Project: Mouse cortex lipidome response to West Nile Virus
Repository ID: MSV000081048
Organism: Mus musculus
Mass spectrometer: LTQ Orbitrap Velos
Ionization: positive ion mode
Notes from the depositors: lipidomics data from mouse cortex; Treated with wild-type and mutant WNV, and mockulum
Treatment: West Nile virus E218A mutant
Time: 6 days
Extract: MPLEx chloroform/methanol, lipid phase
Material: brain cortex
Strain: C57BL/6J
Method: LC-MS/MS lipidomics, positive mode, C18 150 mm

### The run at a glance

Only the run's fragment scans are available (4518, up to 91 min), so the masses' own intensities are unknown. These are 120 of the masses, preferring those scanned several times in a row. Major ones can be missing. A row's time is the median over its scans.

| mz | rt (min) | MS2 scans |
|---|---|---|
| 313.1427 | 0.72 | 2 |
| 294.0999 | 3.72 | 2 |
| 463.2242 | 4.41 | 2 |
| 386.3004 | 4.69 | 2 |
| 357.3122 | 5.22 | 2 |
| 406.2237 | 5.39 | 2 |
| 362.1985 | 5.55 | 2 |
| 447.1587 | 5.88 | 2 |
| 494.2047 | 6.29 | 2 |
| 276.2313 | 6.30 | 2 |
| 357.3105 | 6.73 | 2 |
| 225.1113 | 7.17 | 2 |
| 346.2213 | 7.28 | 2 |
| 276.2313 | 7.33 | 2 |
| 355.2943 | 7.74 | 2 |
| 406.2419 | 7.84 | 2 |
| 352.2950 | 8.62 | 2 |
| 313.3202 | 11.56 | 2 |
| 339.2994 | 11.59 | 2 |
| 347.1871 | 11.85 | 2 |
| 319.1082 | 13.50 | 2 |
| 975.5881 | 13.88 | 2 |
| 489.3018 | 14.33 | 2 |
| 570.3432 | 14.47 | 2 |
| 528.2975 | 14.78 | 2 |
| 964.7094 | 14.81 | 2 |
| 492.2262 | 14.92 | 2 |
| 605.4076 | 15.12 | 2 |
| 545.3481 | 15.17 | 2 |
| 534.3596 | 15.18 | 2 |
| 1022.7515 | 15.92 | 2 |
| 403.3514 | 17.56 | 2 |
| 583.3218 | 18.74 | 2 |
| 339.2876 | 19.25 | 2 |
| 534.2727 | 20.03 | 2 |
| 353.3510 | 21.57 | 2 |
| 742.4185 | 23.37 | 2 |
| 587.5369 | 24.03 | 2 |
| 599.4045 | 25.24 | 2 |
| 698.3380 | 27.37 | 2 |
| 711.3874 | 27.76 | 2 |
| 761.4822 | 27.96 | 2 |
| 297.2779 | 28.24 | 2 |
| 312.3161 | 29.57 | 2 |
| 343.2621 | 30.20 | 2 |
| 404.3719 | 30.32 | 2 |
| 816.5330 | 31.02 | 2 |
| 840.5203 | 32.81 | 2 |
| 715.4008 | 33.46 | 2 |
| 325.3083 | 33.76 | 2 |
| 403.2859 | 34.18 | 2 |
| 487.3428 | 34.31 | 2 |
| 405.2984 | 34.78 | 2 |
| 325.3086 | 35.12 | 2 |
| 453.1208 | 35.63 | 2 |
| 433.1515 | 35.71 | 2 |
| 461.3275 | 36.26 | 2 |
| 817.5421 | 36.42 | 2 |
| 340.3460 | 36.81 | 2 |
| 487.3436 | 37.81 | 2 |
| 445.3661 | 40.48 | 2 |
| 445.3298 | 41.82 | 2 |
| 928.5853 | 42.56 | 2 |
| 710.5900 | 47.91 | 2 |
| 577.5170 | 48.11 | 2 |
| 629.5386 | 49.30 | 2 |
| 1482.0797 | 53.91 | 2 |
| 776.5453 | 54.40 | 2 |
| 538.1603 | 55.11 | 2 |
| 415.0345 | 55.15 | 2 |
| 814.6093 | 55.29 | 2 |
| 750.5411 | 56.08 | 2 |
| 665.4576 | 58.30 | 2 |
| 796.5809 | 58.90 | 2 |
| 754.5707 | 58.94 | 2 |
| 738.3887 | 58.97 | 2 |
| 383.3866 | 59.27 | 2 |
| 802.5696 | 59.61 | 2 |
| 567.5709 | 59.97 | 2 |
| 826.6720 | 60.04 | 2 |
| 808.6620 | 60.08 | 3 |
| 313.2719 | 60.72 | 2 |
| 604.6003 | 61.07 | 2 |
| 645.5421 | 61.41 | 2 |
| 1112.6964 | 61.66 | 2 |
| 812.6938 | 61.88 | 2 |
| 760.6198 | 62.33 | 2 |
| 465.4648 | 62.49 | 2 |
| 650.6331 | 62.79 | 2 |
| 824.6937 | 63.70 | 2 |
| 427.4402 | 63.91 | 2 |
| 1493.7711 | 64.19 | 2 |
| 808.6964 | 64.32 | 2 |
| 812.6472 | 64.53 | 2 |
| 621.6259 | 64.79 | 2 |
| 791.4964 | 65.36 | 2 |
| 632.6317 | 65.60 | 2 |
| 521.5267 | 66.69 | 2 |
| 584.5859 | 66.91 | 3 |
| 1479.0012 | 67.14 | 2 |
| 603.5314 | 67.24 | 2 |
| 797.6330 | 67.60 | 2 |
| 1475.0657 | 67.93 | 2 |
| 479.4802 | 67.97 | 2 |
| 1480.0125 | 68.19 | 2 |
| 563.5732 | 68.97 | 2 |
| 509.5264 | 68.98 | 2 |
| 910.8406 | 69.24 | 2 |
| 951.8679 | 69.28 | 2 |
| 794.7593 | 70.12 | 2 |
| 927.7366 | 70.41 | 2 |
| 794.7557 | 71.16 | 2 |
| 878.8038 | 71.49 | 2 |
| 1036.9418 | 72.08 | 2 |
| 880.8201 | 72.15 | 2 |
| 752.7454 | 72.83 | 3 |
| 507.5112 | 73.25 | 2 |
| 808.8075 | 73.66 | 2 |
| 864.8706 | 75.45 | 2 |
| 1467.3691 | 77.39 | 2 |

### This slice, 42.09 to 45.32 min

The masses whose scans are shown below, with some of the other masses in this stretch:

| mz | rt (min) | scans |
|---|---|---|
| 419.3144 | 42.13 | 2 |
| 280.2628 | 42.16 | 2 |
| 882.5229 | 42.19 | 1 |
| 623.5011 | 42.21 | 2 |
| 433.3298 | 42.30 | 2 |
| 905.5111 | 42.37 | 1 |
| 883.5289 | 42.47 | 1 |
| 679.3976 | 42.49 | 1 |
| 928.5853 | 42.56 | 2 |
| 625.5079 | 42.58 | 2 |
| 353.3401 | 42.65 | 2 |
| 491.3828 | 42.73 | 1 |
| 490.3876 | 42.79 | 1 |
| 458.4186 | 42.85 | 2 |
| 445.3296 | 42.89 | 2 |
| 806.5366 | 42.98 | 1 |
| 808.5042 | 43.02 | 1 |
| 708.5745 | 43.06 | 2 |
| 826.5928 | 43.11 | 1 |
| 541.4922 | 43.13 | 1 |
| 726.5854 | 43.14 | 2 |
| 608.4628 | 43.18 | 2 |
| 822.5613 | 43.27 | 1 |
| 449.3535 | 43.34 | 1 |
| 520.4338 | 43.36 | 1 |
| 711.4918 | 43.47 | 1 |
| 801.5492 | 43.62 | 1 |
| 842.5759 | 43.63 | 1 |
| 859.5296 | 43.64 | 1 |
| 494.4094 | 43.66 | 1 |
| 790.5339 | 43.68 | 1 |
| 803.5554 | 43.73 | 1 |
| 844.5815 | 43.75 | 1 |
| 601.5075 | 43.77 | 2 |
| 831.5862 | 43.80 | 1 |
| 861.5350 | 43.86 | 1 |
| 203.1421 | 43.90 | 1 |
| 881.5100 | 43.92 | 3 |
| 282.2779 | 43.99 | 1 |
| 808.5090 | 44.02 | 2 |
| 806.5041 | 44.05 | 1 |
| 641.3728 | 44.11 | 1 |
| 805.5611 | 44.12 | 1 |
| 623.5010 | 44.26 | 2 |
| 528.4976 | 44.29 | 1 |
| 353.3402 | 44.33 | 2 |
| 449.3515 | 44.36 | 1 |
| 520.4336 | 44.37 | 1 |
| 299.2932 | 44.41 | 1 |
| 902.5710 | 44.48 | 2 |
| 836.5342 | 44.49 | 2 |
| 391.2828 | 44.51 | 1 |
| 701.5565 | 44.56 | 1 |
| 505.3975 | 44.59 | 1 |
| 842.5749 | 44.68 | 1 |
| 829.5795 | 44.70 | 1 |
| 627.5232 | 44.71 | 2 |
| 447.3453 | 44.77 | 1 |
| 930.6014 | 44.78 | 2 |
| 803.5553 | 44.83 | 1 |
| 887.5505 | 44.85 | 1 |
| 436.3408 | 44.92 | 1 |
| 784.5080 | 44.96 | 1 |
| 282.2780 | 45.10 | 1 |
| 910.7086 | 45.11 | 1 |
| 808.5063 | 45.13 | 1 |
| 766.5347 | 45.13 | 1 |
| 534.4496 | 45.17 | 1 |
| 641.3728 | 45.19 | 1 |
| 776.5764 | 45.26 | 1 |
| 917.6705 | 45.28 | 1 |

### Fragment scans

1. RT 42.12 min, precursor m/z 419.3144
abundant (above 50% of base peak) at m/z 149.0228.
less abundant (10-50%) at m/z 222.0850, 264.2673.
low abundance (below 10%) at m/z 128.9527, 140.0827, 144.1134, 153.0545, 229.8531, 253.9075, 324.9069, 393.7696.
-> Likely formula C26H42O4 ([M+H]+, ion C26H43O4+).
Chance of each structure for C26H42O4 [M+H]+:
  Diisononyl phthalate, CC(C)CCCCCCOC(=O)c1ccccc1C(=O)OCCCCCCC(C)C 16%
  Octyl decyl phthalate, CCCCCCCCCCOC(=O)c1ccccc1C(=O)OCCCCCCCC 5%
  2-O-(5-methylhexyl) 1-O-undecyl benzene-1,2-dicarboxylate, CCCCCCCCCCCOC(=O)c1ccccc1C(=O)OCCCCC(C)C 3%
  Dinonyl phthalate, CCCCCCCCCOC(=O)c1ccccc1C(=O)OCCCCCCCCC 3%
  other 73%
Fragment ions:
  m/z 149.0228 C8H5O3+
  m/z 153.0545 C8H9O3+

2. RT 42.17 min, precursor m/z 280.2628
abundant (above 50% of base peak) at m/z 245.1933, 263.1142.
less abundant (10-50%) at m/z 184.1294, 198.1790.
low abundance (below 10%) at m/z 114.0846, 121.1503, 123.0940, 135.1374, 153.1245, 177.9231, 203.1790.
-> Composition C18H34NO+; not identified further. A better scan would help confirm this. Much of the strong signal is not assigned to this ion.

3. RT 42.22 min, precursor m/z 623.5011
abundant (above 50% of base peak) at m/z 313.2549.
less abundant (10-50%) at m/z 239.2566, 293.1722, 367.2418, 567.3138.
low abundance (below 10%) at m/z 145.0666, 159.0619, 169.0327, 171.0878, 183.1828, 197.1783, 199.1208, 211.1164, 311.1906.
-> Composition C41H67O4+; not identified further. A better scan would help confirm this.

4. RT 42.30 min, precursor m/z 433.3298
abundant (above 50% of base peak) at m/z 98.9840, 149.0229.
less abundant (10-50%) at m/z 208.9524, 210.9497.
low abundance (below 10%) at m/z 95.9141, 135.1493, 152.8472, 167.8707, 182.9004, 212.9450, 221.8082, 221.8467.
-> Ion formula probably C27H45O4+. Much of the strong signal is not assigned to this ion.

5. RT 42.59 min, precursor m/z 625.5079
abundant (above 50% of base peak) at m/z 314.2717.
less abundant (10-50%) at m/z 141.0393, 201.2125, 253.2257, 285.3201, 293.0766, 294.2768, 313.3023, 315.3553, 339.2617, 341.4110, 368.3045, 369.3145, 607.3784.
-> Ion formula probably C41H67O4+. What was isolated is the M+2 isotope of that ion.

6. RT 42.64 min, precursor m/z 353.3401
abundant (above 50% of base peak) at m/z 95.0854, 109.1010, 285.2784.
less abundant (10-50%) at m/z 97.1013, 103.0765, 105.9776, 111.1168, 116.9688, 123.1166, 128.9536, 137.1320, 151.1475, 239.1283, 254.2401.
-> Likely formula C23H44O2 ([M+H]+, ion C23H45O2+).
Fragment ions:
  m/z 95.0854 C7H11+
  m/z 97.1013 C7H13+
  m/z 109.1010 C8H13+
  m/z 111.1168 C8H15+
  m/z 123.1166 C9H15+
  m/z 137.1320 C10H17+
  m/z 151.1475 C11H19+
  m/z 285.2784 C18H37O2+ loss of C5H8

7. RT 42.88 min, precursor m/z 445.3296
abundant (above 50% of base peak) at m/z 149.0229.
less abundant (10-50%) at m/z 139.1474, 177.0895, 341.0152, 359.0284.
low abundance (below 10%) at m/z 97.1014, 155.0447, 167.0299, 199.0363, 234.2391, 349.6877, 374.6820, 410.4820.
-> Low-mass fragments fit 155.0447 C6H7N2O3+, 139.1474 C10H19+, 97.1014 C7H13+.

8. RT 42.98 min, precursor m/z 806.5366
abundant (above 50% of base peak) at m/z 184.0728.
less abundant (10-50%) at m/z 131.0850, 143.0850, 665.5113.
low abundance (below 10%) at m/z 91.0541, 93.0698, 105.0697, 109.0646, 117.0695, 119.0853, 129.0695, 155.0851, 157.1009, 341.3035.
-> Low-mass fragments fit 157.1009 C12H13+, 143.0850 C11H11+, 131.0850 C10H11+, 129.0695 C10H9+, 119.0853 C9H11+, 117.0695 C9H9+, 91.0541 C7H7+.

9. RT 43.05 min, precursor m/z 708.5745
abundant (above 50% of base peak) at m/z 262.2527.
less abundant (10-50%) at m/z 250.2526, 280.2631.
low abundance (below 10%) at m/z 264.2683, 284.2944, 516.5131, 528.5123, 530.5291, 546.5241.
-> Probably HexCer 36:2;O2, C42H79NO8, as [M+H-H2O]+.
Fragment ions:
  m/z 250.2526 C17H32N+
  m/z 262.2527 C18H32N+
  m/z 264.2683 C18H34N+
  m/z 280.2631 C18H34NO+

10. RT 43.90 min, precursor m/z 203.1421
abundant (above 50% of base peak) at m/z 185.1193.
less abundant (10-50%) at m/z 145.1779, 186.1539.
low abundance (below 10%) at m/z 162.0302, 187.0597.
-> Ion formula probably C14H19O+. Much of the strong signal is not assigned to this ion.

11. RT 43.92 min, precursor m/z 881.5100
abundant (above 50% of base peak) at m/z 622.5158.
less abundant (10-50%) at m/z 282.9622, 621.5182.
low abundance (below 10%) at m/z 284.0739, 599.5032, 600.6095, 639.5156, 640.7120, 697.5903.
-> Likely formula C45H79O13P ([M+Na]+, ion C45H79NaO13P+). A better scan would help confirm this.

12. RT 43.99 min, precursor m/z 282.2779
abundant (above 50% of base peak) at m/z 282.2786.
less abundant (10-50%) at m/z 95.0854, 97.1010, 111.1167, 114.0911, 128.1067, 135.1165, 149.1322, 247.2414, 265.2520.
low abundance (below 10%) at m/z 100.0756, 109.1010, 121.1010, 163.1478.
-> A weak lead: FA 18:1 amide, C18H35NO, [M+H]+.
Fragment ions:
  m/z 95.0854 C7H11+
  m/z 97.1010 C7H13+
  m/z 100.0756 C5H10NO+
  m/z 109.1010 C8H13+
  m/z 111.1167 C8H15+
  m/z 114.0911 C6H12NO+
  m/z 121.1010 C9H13+
  m/z 128.1067 C7H14NO+
  m/z 135.1165 C10H15+
  m/z 149.1322 C11H17+
  m/z 247.2414 C18H31+ loss of H2O + NH3
  m/z 265.2520 C18H33O+ loss of NH3
  m/z 282.2786 C18H36NO+ precursor

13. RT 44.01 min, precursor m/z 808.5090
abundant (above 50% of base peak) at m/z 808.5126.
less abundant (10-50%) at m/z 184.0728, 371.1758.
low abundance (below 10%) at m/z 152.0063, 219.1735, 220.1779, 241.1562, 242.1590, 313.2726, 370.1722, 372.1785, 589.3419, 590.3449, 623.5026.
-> Probably PS 38:6, C44H74NO10P, as [M+H]+.
Fragment ions:
  m/z 184.0728 C5H15NO4P+
  m/z 219.1735 C15H23O+
  m/z 241.1562 C10H26O4P+
  m/z 313.2726 C19H37O3+
  m/z 371.1758 C22H28O3P+
  m/z 590.3449 C29H53NO9P+
  m/z 808.5126 C44H75NO10P+ precursor

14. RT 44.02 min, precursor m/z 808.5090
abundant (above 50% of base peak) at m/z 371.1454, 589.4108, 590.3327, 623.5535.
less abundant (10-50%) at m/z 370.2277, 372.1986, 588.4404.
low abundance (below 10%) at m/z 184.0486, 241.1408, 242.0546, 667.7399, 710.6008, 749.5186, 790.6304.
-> Probably PS 38:6, C44H74NO10P, as [M+H]+. A better scan would help confirm this.
Fragment ions:
  m/z 371.1454 C14H28O9P+
  m/z 588.4404 C32H63NO6P+
  m/z 589.4108 C35H57O7+

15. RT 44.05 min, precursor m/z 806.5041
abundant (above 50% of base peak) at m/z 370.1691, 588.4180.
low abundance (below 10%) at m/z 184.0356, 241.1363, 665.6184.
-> Likely formula C48H69N3O6 ([M+Na]+, ion C48H69N3NaO6+). Likely class: Benzene and substituted derivatives. A better scan would help confirm this.

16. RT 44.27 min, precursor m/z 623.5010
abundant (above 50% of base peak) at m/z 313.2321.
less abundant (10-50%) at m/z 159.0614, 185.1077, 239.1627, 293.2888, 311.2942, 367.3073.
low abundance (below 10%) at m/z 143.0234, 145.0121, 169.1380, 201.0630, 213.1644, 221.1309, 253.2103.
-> Composition C41H67O4+; not identified further. A better scan would help confirm this. Much of the strong signal is not assigned to this ion.

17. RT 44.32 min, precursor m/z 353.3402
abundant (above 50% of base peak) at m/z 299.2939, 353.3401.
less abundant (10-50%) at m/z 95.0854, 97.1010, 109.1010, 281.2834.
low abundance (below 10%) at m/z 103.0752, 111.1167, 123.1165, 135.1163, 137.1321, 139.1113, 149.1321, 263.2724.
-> Ion formula probably C23H45O2+.
Fragment ions:
  m/z 95.0854 C7H11+
  m/z 97.1010 C7H13+
  m/z 103.0752 C5H11O2+
  m/z 109.1010 C8H13+
  m/z 111.1167 C8H15+
  m/z 123.1165 C9H15+
  m/z 137.1321 C10H17+
  m/z 281.2834 C19H37O+ loss of C4H8O
  m/z 299.2939 C19H39O2+ loss of C4H6
  m/z 353.3401 C23H45O2+ precursor

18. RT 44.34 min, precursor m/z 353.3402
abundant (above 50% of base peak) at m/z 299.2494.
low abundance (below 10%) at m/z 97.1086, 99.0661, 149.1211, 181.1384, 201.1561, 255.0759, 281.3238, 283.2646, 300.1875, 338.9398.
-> Ion formula probably C23H45O2+. A better scan would help confirm this. Much of the strong signal is not assigned to this ion.

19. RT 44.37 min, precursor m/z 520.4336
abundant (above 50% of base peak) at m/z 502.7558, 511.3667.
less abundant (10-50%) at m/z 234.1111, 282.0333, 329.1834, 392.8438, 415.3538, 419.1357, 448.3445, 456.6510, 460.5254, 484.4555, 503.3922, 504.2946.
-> Ion formula probably C32H58NO4+. A better scan would help confirm this.

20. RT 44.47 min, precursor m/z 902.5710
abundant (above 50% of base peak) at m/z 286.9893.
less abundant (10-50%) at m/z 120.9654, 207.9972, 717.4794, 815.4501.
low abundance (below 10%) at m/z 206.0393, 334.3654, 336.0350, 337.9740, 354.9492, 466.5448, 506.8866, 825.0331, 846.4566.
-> Probably PI 38:5, C47H81O13P, as [M+NH4]+. This ion alone may not settle the call.
Fragment ions:
  m/z 336.0350 C14H10NO9+

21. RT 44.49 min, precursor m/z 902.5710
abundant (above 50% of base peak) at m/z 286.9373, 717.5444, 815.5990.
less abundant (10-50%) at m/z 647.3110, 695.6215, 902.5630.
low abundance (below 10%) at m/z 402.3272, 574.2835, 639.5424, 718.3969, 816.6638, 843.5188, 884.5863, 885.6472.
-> Ion formula probably C47H85NO13P+. This ion alone may not settle the call. Much of the strong signal is not assigned to this ion.

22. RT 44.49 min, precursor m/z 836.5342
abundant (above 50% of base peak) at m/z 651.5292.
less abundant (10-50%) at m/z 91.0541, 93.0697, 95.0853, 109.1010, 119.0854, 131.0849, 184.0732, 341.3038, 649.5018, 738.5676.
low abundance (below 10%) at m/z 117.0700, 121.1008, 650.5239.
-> Low-mass fragments fit 131.0849 C10H11+, 121.1008 C9H13+, 119.0854 C9H11+, 117.0700 C9H9+, 109.1010 C8H13+, 95.0853 C7H11+, 93.0697 C7H9+, 91.0541 C7H7+. Possible markers: 91.0541 (benzyl or tropylium).

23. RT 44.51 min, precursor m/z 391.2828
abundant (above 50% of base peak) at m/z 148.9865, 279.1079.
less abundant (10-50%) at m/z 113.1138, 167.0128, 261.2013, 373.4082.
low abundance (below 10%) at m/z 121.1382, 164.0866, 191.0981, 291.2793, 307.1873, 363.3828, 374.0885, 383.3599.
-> Ion formula probably C24H39O4+. A better scan would help confirm this. Much of the strong signal is not assigned to this ion.

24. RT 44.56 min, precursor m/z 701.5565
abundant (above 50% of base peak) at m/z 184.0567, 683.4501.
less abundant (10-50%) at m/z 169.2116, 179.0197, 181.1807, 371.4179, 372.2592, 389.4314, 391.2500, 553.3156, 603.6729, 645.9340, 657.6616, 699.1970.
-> Ion formula probably C39H78N2O6P+. A better scan would help confirm this.

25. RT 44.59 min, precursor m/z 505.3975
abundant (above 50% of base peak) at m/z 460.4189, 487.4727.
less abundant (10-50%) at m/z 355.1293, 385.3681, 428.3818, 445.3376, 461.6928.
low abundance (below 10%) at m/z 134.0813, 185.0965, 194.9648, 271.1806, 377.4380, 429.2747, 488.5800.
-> Ion formula probably C30H53N2O4+. A better scan would help confirm this.

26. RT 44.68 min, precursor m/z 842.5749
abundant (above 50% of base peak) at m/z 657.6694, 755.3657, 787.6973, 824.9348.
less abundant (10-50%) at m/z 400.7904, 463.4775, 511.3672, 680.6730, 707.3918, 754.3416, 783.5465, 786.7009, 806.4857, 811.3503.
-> Ion formula probably C50H76N5O6+. This ion alone may not settle the call. Much of the strong signal is not assigned to this ion.

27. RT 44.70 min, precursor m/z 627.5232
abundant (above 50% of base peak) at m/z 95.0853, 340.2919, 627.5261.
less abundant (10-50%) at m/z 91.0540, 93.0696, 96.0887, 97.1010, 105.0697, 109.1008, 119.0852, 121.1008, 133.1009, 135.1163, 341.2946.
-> Low-mass fragments fit 135.1163 C10H15+, 133.1009 C10H13+, 121.1008 C9H13+, 119.0852 C9H11+, 109.1008 C8H13+, 105.0697 C8H9+, 97.1010 C7H13+, 95.0853 C7H11+, 93.0696 C7H9+, 91.0540 C7H7+. Possible markers: 91.0540 (benzyl or tropylium).

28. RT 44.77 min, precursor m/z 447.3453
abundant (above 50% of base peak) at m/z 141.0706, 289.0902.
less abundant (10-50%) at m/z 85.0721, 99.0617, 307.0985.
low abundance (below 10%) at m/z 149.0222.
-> Ion formula probably C28H47O4+. A better scan would help confirm this. Much of the strong signal is not assigned to this ion.

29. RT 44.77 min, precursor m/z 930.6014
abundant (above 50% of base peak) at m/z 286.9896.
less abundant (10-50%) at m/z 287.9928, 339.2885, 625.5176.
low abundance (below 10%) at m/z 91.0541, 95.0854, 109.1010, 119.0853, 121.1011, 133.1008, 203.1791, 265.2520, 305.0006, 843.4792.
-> A weak lead: PI 40:5, C49H85O13P, [M+NH4]+.
Fragment ions:
  m/z 95.0854 C7H11+
  m/z 109.1010 C8H13+
  m/z 119.0853 C9H11+
  m/z 133.1008 C10H13+
  m/z 203.1791 C15H23+
  m/z 265.2520 C18H33O+
  m/z 339.2885 C21H39O3+

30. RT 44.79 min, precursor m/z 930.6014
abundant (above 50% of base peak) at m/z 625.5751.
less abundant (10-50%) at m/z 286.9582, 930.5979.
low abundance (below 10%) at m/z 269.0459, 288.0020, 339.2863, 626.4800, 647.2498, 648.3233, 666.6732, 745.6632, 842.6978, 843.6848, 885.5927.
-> Ion formula probably C49H89NO13P+. A better scan would help confirm this.
Fragment ions:
  m/z 625.5751 C39H77O5+
  m/z 930.5979 C49H89NO13P+ precursor

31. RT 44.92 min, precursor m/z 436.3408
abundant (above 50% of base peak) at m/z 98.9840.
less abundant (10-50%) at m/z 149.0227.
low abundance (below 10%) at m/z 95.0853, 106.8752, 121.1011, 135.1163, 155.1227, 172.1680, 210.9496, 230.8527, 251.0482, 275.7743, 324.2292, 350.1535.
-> Ion formula probably C26H46NO4+. A better scan would help confirm this. Much of the strong signal is not assigned to this ion.

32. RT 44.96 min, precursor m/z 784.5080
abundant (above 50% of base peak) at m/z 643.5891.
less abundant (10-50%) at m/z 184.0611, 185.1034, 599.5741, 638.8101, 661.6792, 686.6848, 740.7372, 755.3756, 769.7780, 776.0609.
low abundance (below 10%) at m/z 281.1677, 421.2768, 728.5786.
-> Composition C42H75NO10P+; not identified further. A better scan would help confirm this. Much of the strong signal is not assigned to this ion.

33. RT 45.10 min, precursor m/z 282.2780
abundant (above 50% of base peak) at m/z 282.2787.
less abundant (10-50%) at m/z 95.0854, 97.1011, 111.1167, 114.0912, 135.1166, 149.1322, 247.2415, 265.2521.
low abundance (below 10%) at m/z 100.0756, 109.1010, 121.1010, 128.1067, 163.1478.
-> A weak lead: FA 18:1 amide, C18H35NO, [M+H]+.
Fragment ions:
  m/z 95.0854 C7H11+
  m/z 97.1011 C7H13+
  m/z 100.0756 C5H10NO+
  m/z 109.1010 C8H13+
  m/z 111.1167 C8H15+
  m/z 114.0912 C6H12NO+
  m/z 121.1010 C9H13+
  m/z 128.1067 C7H14NO+
  m/z 135.1166 C10H15+
  m/z 149.1322 C11H17+
  m/z 247.2415 C18H31+ loss of H2O + NH3
  m/z 265.2521 C18H33O+ loss of NH3
  m/z 282.2787 C18H36NO+ precursor

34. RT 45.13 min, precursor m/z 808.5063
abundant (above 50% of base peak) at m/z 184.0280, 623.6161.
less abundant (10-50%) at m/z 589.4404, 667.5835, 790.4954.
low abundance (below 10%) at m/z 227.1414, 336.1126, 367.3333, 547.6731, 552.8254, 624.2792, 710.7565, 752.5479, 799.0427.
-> Ion formula probably C44H75NO10P+. A better scan would help confirm this.

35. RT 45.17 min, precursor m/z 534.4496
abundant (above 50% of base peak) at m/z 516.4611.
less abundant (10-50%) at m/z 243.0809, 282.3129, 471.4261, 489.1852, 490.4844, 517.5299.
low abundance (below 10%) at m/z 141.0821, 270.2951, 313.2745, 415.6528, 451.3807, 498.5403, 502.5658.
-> Ion formula probably C33H60NO4+.

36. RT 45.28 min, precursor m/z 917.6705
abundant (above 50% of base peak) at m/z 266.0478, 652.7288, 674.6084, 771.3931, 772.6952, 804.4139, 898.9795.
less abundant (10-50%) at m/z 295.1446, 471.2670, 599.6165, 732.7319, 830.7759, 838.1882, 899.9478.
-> Ion formula probably C53H94N2O8P+.

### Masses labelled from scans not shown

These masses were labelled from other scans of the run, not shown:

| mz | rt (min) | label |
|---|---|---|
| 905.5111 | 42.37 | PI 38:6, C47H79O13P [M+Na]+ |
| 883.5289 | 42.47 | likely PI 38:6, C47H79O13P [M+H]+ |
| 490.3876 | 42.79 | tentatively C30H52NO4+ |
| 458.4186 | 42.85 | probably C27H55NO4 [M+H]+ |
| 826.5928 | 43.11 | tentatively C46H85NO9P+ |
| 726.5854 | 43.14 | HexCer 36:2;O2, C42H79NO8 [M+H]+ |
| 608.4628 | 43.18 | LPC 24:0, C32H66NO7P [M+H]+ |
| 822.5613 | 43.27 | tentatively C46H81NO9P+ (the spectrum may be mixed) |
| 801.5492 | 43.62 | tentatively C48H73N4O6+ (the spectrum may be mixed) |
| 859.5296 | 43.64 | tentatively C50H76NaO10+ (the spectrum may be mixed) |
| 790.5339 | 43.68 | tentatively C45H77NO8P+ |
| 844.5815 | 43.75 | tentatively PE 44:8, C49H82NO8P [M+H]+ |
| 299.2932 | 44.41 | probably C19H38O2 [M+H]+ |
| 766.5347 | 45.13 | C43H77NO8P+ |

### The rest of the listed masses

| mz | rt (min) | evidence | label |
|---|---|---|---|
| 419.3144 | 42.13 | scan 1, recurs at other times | probably C26H42O4 [M+H]+ (perhaps background, or a peak's tail) |
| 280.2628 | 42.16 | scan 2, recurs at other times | probably C18H34NO+ (the spectrum may be mixed) (perhaps background, or a peak's tail) |
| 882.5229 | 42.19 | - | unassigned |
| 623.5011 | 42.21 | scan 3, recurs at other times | probably C41H67O4+ (perhaps background, or a peak's tail) |
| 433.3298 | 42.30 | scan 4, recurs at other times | tentatively C27H45O4+ (the spectrum may be mixed) (perhaps background, or a peak's tail) |
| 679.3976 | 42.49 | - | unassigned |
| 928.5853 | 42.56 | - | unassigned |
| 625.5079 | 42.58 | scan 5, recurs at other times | perhaps an isotope peak of C41H67O4+ (perhaps background, or a peak's tail) |
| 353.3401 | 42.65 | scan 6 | probably C23H44O2 [M+H]+ |
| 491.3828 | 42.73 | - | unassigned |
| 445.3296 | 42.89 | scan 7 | unassigned |
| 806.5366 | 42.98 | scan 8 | unassigned |
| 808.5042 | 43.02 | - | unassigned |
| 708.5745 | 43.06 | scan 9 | likely HexCer 36:2;O2, C42H79NO8 [M+H-H2O]+ |
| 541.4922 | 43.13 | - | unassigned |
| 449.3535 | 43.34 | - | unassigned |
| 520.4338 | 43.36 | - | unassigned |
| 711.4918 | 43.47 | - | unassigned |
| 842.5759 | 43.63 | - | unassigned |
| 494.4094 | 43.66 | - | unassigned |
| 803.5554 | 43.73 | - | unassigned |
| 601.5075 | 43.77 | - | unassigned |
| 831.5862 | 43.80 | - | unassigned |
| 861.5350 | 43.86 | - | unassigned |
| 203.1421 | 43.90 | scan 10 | tentatively C14H19O+ (the spectrum may be mixed) |
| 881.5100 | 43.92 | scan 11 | probably C45H79O13P [M+Na]+ |
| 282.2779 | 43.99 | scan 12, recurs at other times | tentatively FA 18:1 amide, C18H35NO [M+H]+, usually a lab contaminant (perhaps background, or a peak's tail) |
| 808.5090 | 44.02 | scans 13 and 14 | likely PS 38:6, C44H74NO10P [M+H]+ |
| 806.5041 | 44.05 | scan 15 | probably C48H69N3O6 [M+Na]+ |
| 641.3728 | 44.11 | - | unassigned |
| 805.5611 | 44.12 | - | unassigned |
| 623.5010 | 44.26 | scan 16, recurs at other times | probably C41H67O4+ (the spectrum may be mixed) (perhaps background, or a peak's tail) |
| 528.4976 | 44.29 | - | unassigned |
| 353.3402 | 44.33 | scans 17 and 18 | tentatively C23H45O2+ |
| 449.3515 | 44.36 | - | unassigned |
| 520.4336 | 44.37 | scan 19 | tentatively C32H58NO4+ |
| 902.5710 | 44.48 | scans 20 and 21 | likely PI 38:5, C47H81O13P [M+NH4]+ |
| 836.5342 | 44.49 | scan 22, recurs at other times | unassigned (perhaps background, or a peak's tail) |
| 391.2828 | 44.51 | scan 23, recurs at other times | tentatively C24H39O4+ (the spectrum may be mixed) (perhaps background, or a peak's tail) |
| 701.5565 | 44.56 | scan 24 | tentatively C39H78N2O6P+ |
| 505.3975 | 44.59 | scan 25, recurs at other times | tentatively C30H53N2O4+ (perhaps background, or a peak's tail) |
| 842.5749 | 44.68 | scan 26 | tentatively C50H76N5O6+ (the spectrum may be mixed) |
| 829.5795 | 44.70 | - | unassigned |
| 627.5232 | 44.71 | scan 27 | unassigned |
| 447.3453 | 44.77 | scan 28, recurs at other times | tentatively C28H47O4+ (the spectrum may be mixed) (perhaps background, or a peak's tail) |
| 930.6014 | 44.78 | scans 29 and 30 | tentatively PI 40:5, C49H85O13P [M+NH4]+ |
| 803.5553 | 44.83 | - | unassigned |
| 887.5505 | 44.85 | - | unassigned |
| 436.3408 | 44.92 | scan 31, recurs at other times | tentatively C26H46NO4+ (the spectrum may be mixed) (perhaps background, or a peak's tail) |
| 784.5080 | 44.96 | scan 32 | probably C42H75NO10P+ (the spectrum may be mixed) |
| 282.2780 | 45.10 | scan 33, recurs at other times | tentatively FA 18:1 amide, C18H35NO [M+H]+, usually a lab contaminant (perhaps background, or a peak's tail) |
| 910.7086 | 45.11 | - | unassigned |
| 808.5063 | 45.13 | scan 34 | tentatively C44H75NO10P+ |
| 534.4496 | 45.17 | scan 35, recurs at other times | tentatively C33H60NO4+ (perhaps background, or a peak's tail) |
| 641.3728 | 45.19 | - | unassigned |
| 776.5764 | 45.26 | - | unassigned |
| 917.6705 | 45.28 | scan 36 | tentatively C53H94N2O8P+ |